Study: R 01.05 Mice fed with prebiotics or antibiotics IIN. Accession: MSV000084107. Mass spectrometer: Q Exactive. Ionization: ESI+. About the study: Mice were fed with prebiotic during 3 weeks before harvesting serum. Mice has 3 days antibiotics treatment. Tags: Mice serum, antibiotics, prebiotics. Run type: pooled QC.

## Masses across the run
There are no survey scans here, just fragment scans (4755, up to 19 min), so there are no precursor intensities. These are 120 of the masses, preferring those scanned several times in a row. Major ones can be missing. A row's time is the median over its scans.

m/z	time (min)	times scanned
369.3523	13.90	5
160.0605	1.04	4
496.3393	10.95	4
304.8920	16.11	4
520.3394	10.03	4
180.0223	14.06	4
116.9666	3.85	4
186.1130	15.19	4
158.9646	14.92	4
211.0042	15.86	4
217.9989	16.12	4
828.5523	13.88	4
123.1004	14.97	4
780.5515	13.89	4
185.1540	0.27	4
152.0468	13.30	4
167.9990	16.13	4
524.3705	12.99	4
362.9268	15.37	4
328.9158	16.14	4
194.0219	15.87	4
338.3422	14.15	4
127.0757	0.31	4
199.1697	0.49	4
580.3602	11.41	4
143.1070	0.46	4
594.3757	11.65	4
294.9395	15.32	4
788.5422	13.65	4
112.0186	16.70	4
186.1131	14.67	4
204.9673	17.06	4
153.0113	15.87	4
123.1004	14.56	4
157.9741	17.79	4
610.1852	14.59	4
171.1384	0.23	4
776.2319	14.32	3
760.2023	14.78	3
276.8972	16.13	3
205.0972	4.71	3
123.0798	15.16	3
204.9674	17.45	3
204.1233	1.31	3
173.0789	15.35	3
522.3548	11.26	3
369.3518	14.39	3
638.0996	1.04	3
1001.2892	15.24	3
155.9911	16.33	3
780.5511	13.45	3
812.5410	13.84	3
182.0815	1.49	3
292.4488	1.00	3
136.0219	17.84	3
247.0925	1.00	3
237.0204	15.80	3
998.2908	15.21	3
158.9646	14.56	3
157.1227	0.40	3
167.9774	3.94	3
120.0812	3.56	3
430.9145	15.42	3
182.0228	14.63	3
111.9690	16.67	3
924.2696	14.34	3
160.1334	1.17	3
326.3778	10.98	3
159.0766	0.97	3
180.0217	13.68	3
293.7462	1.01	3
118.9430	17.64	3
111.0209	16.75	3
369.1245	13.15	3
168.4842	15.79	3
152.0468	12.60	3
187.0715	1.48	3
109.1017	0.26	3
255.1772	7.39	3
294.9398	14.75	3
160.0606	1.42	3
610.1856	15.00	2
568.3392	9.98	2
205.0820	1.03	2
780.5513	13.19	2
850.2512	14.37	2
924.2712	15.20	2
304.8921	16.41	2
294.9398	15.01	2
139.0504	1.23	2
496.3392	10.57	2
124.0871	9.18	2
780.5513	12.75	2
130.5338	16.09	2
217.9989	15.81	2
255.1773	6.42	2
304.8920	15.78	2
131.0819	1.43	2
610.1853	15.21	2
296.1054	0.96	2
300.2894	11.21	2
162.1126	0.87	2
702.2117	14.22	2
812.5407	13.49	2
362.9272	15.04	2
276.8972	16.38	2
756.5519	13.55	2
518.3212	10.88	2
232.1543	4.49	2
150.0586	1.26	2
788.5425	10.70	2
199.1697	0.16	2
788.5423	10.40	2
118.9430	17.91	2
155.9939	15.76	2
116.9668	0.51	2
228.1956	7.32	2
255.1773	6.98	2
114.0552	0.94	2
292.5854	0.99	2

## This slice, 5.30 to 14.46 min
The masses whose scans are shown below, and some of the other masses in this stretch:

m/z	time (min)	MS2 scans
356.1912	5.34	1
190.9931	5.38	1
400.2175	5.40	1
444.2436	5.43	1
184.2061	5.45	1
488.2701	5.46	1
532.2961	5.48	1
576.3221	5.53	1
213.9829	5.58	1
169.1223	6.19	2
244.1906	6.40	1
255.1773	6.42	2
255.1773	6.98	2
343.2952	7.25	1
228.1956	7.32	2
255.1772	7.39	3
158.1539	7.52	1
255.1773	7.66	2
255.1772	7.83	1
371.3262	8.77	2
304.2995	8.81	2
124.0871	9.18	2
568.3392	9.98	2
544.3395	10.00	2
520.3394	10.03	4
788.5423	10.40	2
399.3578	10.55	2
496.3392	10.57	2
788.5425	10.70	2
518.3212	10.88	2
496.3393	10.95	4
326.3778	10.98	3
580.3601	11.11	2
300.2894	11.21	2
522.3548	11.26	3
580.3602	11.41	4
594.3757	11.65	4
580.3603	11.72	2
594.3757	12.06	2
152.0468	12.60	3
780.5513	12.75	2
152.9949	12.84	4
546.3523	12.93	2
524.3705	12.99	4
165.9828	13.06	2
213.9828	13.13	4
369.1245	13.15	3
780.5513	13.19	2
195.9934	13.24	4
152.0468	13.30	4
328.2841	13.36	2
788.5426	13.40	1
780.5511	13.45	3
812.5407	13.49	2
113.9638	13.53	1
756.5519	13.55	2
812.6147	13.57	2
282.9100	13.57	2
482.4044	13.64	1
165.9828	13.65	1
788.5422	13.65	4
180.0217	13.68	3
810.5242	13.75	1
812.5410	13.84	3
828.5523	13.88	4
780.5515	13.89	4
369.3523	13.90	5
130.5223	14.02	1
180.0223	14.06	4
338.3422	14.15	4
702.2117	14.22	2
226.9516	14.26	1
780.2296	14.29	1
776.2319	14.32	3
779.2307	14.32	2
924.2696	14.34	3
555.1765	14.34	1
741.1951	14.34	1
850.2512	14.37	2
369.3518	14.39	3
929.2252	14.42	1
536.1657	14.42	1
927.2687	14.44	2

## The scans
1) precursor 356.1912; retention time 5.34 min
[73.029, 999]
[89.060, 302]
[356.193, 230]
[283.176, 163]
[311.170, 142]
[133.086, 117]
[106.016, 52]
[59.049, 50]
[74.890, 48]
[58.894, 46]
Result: Ion C14H30NO9+, likely [M+NH4]+ of C14H26O9; structure open. Confidence 0.80.
Peak assignments: 356.193: C14H30NO9+ (precursor) | 311.170: C13H27O8+ (loss of CH3NO) | 283.176: C12H27O7+ (loss of C2H3NO2) | 133.086: C6H13O3+ | 89.060: C4H9O2+ | 73.029: C3H5O2+ | 59.049: C3H7O+
Chance of each structure for C14H26O9 [M+NH4]+: O=C(O)CCOCCOCCOCCOCCOCCC(=O)O, p=0.19 | O=COCCOCCOCCOCCOCCOCCOC=O (in silico), p=0.14 | something else, p=0.67

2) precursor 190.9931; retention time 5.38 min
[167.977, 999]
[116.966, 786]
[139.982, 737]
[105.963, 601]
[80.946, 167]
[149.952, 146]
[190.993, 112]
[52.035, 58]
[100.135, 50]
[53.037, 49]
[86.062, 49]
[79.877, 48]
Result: Likely inorganic or metal-containing ion. Confidence 0.80.

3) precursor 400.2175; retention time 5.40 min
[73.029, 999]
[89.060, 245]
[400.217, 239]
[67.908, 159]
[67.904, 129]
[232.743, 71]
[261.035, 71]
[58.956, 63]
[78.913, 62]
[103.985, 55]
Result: [M+NH4]+ of C16H30O10; best candidate, uncertain: O=C(O)CCOCCOCCOCCOCCOCCOCCC(=O)O. Confidence 0.59.
Peak assignments: 400.217: C16H34NO10+ (precursor) | 89.060: C4H9O2+ | 73.029: C3H5O2+
Chance of each structure for C16H30O10 [M+NH4]+: O=C(O)CCOCCOCCOCCOCCOCCOCCC(=O)O, p=0.59 | something else, p=0.41

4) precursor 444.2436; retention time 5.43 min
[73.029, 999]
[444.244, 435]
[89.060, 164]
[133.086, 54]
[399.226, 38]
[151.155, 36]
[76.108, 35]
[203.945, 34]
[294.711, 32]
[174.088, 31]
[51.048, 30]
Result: Ion C18H38NO11+, likely [M+NH4]+ of C18H34O11; structure open. Confidence 0.79. Class: Carboxylic acids and derivatives.
Peak assignments: 444.244: C18H38NO11+ (precursor) | 133.086: C6H13O3+ | 89.060: C4H9O2+ | 73.029: C3H5O2+
Chance of each structure for C18H34O11 [M+NH4]+: O=C(O)CCOCCOCCOCCOCCOCCOCCOCCC(=O)O, p=0.15 | O=COCCOCCOCCOCCOCCOCCOCCOCCOC=O (in silico), p=0.14 | something else, p=0.71

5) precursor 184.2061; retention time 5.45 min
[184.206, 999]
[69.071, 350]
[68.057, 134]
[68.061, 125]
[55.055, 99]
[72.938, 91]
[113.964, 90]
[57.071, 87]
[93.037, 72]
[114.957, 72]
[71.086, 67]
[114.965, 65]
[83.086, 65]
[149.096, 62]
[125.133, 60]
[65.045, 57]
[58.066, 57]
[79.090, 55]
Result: Ion C12H26N+, likely [M+H]+ of C12H25N; structure open.

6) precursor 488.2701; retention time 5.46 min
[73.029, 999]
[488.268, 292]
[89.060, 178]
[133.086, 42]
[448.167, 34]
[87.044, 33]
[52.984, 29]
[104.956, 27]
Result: Tentative composition C20H42NO12+. Confidence 0.59.
Peak assignments: 488.268: C20H42NO12+ (precursor) | 133.086: C6H13O3+ | 89.060: C4H9O2+ | 73.029: C3H5O2+
Chance of each structure for C20H38O12 [M+NH4]+: O=COCCOCCOCCOCCOCCOCCOCCOCCOCCOC=O (in silico), p=0.12 | O=C(O)CCOCCOCCOCCOCCOCCOCCOCCOCCC(=O)O, p=0.07 | something else, p=0.81

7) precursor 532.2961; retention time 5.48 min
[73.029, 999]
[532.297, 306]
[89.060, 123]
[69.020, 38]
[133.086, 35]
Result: Ion C22H46NO13+, likely [M+NH4]+ of C22H42O13; structure open. This scan alone may not settle the call. Confidence 0.72.
Peak assignments: 532.297: C22H46NO13+ (precursor) | 89.060: C4H9O2+ | 73.029: C3H5O2+
Chance of each structure for C22H42O13 [M+NH4]+: O=C(O)CCOCCOCCOCCOCCOCCOCCOCCOCCOCCC(=O)O, p=0.39 | something else, p=0.61

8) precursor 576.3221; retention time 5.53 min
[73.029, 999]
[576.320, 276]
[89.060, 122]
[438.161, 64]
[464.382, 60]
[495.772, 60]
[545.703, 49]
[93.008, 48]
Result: [M+NH4]+ of C24H46O14; best candidate, uncertain: O=C(O)CCOCCOCCOCCOCCOCCOCCOCCOCCOCCOCCC(=O)O. Confidence 0.63.
Peak assignments: 576.320: C24H50NO14+ (precursor) | 89.060: C4H9O2+ | 73.029: C3H5O2+
Chance of each structure for C24H46O14 [M+NH4]+: O=C(O)CCOCCOCCOCCOCCOCCOCCOCCOCCOCCOCCC(=O)O, p=0.63 | something else, p=0.37

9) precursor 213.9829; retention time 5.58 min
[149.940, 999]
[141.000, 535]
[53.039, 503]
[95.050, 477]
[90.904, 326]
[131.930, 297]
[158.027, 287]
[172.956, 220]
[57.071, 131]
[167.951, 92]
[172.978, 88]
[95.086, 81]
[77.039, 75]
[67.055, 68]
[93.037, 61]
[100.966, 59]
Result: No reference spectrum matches. Formula: undetermined.

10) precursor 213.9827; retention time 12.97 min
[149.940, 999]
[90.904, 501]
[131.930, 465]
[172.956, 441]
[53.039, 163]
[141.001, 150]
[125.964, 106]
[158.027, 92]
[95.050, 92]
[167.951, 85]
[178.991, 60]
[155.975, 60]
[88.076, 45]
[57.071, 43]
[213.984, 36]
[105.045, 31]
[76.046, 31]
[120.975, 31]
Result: Likely inorganic or metal-containing ion. This scan alone may not settle the call. Confidence 0.78.

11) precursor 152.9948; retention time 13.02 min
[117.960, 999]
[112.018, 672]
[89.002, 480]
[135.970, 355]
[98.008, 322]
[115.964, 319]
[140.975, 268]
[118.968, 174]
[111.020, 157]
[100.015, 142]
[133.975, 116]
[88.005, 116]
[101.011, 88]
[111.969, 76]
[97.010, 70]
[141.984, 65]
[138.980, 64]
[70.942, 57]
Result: Likely inorganic or metal-containing ion. Confidence 0.80.

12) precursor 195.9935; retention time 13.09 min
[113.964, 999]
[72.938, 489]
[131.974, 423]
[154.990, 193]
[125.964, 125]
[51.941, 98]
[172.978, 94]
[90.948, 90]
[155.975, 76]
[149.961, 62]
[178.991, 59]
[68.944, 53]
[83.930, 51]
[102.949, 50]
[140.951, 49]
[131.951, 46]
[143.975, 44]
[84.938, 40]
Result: Likely inorganic or metal-containing ion. Confidence 0.80.

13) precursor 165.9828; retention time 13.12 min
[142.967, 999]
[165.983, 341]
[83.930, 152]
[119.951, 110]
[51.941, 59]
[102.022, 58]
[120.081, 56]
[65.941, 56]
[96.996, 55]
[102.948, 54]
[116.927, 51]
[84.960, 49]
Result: Likely inorganic or metal-containing ion. Confidence 0.80.

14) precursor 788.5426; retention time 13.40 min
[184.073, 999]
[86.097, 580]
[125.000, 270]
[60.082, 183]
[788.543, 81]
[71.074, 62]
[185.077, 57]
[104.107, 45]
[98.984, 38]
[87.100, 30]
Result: Probably PS 36:2, C42H78NO10P, as [M+H]+. Confidence 0.84.
Peak assignments: 788.543: C42H79NO10P+ (precursor) | 184.073: C5H15NO4P+ | 125.000: C2H6O4P+ | 104.107: C5H14NO+ | 86.097: C5H12N+ | 60.082: C3H10N+

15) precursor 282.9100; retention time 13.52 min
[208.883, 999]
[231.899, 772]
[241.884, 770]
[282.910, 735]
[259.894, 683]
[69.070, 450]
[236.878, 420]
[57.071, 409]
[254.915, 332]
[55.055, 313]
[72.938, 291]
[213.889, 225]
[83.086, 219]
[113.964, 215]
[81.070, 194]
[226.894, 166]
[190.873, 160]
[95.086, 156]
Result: Likely inorganic or metal-containing ion. Confidence 0.80.

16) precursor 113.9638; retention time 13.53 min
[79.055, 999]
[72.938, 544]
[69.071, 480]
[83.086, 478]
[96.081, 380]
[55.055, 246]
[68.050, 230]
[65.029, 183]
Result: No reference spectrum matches. Formula: undetermined.

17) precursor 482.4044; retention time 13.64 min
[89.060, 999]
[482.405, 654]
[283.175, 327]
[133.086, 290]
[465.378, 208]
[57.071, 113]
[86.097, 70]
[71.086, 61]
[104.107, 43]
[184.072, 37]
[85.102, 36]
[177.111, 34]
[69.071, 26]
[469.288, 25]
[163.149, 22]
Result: Ion C25H56NO7+, likely [M+NH4]+ of C25H52O7; structure open. Confidence 0.89. Class: Organooxygen compounds.
Peak assignments: 482.405: C25H56NO7+ (precursor) | 465.378: C25H53O7+ (loss of NH3) | 283.175: C12H27O7+ | 71.086: C5H11+ | 57.071: C4H9+
Chance of each structure for C25H52O7 [M+NH4]+: CCCCCCCCCCCCCOCCOCCOCCOCCOCCOCCO, p=0.28 | CCCCCCCCCCCC(C)OCCOCCOCCOCCOCCOCCO (in silico), p=0.06 | something else, p=0.66

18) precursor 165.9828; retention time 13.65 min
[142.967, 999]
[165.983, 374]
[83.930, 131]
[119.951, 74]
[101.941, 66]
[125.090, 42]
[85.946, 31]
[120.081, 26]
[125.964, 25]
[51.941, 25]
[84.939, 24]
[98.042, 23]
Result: Likely inorganic or metal-containing ion. Confidence 0.80.

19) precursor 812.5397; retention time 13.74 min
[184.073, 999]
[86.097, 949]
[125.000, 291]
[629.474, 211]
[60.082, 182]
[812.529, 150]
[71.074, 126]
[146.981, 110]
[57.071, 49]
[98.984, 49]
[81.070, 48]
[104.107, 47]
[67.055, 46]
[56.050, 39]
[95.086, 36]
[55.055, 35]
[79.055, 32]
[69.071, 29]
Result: Ion C44H79NO10P+, likely [M+H]+ of C44H78NO10P; structure open. Confidence 0.72. Class: Glycerophospholipids.
Peak assignments: 184.073: C5H15NO4P+ | 125.000: C2H6O4P+ | 104.107: C5H14NO+ | 98.984: H4O4P+ | 86.097: C5H12N+ | 81.070: C6H9+ | 67.055: C5H7+ | 60.082: C3H10N+ | 57.071: C4H9+

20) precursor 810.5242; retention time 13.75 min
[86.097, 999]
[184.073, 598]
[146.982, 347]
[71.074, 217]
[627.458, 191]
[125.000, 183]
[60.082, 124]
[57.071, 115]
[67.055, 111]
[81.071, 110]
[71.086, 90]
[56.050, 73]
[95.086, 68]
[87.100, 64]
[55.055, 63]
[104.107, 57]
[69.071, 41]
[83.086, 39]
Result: Probably PS 36:2, C42H78NO10P, as [M+Na]+. This ion alone may not settle the call. Confidence 0.78.
Peak assignments: 146.982: C2H5NaO4P+ | 104.107: C5H14NO+ | 95.086: C7H11+ | 86.097: C5H12N+ | 81.071: C6H9+ | 71.086: C5H11+ | 69.071: C5H9+ | 67.055: C5H7+ | 60.082: C3H10N+ | 57.071: C4H9+ | 56.050: C3H6N+ | 55.055: C4H7+

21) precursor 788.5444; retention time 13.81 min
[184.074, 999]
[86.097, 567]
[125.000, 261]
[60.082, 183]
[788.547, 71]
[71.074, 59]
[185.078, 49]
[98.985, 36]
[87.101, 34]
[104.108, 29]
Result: Probably PS 36:2, C42H78NO10P, as [M+H]+. Confidence 0.84.
Peak assignments: 788.547: C42H79NO10P+ (precursor) | 184.074: C5H15NO4P+ | 125.000: C2H6O4P+ | 86.097: C5H12N+ | 60.082: C3H10N+

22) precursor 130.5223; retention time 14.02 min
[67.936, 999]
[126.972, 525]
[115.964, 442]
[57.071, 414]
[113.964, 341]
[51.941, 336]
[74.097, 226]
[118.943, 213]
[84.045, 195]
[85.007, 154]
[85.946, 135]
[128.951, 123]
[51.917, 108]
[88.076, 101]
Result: Likely inorganic or metal-containing ion. Confidence 0.80.

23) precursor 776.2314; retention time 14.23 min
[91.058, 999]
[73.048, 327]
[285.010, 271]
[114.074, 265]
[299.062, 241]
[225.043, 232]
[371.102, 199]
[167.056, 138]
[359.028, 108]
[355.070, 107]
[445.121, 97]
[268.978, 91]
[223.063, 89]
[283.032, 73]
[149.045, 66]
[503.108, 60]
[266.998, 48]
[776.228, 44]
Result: Likely siloxane background ion. Confidence 0.95.

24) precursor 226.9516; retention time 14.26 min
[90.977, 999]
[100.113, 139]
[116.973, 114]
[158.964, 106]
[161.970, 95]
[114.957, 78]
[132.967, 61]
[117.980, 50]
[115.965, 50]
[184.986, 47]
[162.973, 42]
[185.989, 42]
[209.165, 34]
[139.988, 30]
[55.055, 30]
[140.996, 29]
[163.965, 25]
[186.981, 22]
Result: Likely salt cluster ion. Confidence 0.65.

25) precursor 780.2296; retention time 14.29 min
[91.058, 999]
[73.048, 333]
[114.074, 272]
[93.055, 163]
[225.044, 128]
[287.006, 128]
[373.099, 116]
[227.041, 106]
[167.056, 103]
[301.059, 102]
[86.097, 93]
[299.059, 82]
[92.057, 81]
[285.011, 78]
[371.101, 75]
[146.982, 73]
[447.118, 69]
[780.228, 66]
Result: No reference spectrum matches. Formula: undetermined.

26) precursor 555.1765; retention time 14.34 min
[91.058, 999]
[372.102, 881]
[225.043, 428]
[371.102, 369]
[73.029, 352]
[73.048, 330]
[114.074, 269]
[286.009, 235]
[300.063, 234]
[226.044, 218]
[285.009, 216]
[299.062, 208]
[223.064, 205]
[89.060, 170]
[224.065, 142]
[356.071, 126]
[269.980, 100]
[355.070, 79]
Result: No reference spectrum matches. Formula: undetermined.

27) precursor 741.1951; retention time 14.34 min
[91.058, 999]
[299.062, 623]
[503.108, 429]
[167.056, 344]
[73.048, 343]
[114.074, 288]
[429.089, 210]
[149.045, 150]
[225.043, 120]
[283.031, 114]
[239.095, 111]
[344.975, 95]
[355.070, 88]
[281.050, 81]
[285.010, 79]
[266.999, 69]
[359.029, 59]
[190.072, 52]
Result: Likely siloxane background ion. Confidence 0.95.

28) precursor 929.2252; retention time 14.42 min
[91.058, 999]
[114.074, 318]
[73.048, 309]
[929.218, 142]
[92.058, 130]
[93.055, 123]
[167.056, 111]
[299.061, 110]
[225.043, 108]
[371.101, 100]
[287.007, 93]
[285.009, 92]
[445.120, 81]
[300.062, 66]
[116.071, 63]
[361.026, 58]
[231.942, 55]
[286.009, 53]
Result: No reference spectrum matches. Formula: undetermined.

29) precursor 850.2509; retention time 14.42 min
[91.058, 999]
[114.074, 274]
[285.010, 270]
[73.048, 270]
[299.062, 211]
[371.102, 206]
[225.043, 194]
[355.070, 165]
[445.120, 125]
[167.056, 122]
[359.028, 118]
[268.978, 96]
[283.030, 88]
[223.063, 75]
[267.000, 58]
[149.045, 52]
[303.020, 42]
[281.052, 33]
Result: Likely siloxane background ion. Confidence 0.95.

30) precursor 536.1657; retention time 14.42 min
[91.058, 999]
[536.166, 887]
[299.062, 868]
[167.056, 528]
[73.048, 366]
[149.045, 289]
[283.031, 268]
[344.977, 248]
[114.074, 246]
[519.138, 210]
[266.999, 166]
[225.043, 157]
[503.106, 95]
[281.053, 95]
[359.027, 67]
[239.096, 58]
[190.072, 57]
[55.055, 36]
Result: Likely siloxane background ion. Confidence 0.95.

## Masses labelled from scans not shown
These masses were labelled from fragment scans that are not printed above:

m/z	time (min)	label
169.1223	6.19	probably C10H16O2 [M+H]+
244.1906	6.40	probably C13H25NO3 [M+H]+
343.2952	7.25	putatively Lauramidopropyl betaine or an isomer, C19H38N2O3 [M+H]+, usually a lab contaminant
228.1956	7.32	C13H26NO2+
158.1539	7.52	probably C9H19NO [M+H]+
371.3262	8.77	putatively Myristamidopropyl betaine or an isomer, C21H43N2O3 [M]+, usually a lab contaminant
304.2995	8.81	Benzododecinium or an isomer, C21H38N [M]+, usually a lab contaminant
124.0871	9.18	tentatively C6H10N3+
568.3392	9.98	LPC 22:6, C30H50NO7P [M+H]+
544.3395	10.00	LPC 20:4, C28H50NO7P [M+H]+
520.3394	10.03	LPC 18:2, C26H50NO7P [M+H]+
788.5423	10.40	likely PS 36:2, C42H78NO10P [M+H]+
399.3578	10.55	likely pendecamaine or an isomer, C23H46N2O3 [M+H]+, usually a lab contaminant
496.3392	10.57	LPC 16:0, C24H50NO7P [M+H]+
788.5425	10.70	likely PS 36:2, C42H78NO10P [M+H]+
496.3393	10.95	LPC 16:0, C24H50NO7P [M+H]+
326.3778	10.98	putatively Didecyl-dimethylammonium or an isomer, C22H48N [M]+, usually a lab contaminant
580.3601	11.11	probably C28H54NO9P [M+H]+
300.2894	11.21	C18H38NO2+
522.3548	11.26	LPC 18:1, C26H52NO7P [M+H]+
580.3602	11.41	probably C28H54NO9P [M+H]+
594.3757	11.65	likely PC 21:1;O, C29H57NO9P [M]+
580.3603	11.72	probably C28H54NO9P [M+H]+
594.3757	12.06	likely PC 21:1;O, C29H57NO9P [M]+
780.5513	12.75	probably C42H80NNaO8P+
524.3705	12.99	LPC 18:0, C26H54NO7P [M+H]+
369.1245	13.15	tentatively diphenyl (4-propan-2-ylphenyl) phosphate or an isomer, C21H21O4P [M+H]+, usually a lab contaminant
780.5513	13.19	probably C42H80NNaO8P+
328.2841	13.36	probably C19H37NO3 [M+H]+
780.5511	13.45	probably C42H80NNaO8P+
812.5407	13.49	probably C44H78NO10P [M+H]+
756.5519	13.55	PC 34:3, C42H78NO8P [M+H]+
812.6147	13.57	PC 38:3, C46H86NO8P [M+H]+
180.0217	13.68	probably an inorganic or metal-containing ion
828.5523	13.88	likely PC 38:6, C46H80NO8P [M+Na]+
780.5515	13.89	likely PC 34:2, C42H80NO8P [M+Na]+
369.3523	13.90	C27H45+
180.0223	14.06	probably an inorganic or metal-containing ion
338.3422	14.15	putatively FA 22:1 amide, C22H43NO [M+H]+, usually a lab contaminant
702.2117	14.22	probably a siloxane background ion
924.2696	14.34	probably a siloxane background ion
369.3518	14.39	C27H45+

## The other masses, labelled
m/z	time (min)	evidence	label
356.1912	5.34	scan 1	probably C14H26O9 [M+NH4]+, in a PEG-type series, so probably a contaminant
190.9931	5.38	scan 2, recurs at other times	probably an inorganic or metal-containing ion (perhaps background, or a peak's tail)
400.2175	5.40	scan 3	tentatively O=C(O)CCOCCOCCOCCOCCOCCOCCC(=O)O, C16H30O10 [M+NH4]+, usually a lab contaminant
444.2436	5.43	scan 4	probably C18H34O11 [M+NH4]+, in a PEG-type series, so probably a contaminant
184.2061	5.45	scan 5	probably C12H25N [M+H]+
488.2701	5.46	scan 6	tentatively C20H42NO12+, in a PEG-type series, so probably a contaminant
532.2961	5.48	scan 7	probably C22H42O13 [M+NH4]+, in a PEG-type series, so probably a contaminant
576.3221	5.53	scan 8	tentatively O=C(O)CCOCCOCCOCCOCCOCCOCCOCCOCCOCCOCCC(=O)O, C24H46O14 [M+NH4]+, usually a lab contaminant
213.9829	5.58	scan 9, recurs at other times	unknown (perhaps background, or a peak's tail)
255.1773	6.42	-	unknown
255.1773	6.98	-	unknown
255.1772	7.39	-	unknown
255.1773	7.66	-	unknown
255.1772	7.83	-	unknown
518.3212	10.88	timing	probably [M+Na]+ of the molecule that gives 496.3393 (LPC 16:0)
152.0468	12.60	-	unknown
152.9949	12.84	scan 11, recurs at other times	probably an inorganic or metal-containing ion (perhaps background, or a peak's tail)
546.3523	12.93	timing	probably [M+Na]+ of the molecule that gives 524.3705 (LPC 18:0)
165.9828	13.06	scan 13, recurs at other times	probably an inorganic or metal-containing ion (perhaps background, or a peak's tail)
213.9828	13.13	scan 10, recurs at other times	probably an inorganic or metal-containing ion (perhaps background, or a peak's tail)
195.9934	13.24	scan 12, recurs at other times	probably an inorganic or metal-containing ion (perhaps background, or a peak's tail)
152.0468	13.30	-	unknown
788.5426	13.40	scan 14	likely PS 36:2, C42H78NO10P [M+H]+
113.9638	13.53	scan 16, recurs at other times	unknown (perhaps background, or a peak's tail)
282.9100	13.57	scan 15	probably an inorganic or metal-containing ion
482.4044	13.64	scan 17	probably C25H52O7 [M+NH4]+
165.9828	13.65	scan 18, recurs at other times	probably an inorganic or metal-containing ion (perhaps background, or a peak's tail)
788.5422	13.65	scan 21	likely PS 36:2, C42H78NO10P [M+H]+
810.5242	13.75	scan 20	likely PS 36:2, C42H78NO10P [M+Na]+
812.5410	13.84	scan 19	probably C44H78NO10P [M+H]+
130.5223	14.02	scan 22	probably an inorganic or metal-containing ion
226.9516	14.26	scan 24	probably a salt cluster ion
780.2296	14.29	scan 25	unknown
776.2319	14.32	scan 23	probably a siloxane background ion
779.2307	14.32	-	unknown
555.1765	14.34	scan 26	unknown
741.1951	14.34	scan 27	probably a siloxane background ion
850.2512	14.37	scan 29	probably a siloxane background ion
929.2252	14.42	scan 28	unknown
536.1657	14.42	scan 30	probably a siloxane background ion
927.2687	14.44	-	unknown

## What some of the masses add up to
- At 10.95 min, 2 masses probably come from one molecule, LPC 16:0 (C24H50NO7P): 496.3393 [M+H]+ and 518.3212 [M+Na]+.
- At 12.99 min, 2 masses probably come from one molecule, LPC 18:0 (C26H54NO7P): 524.3705 [M+H]+ and 546.3523 [M+Na]+.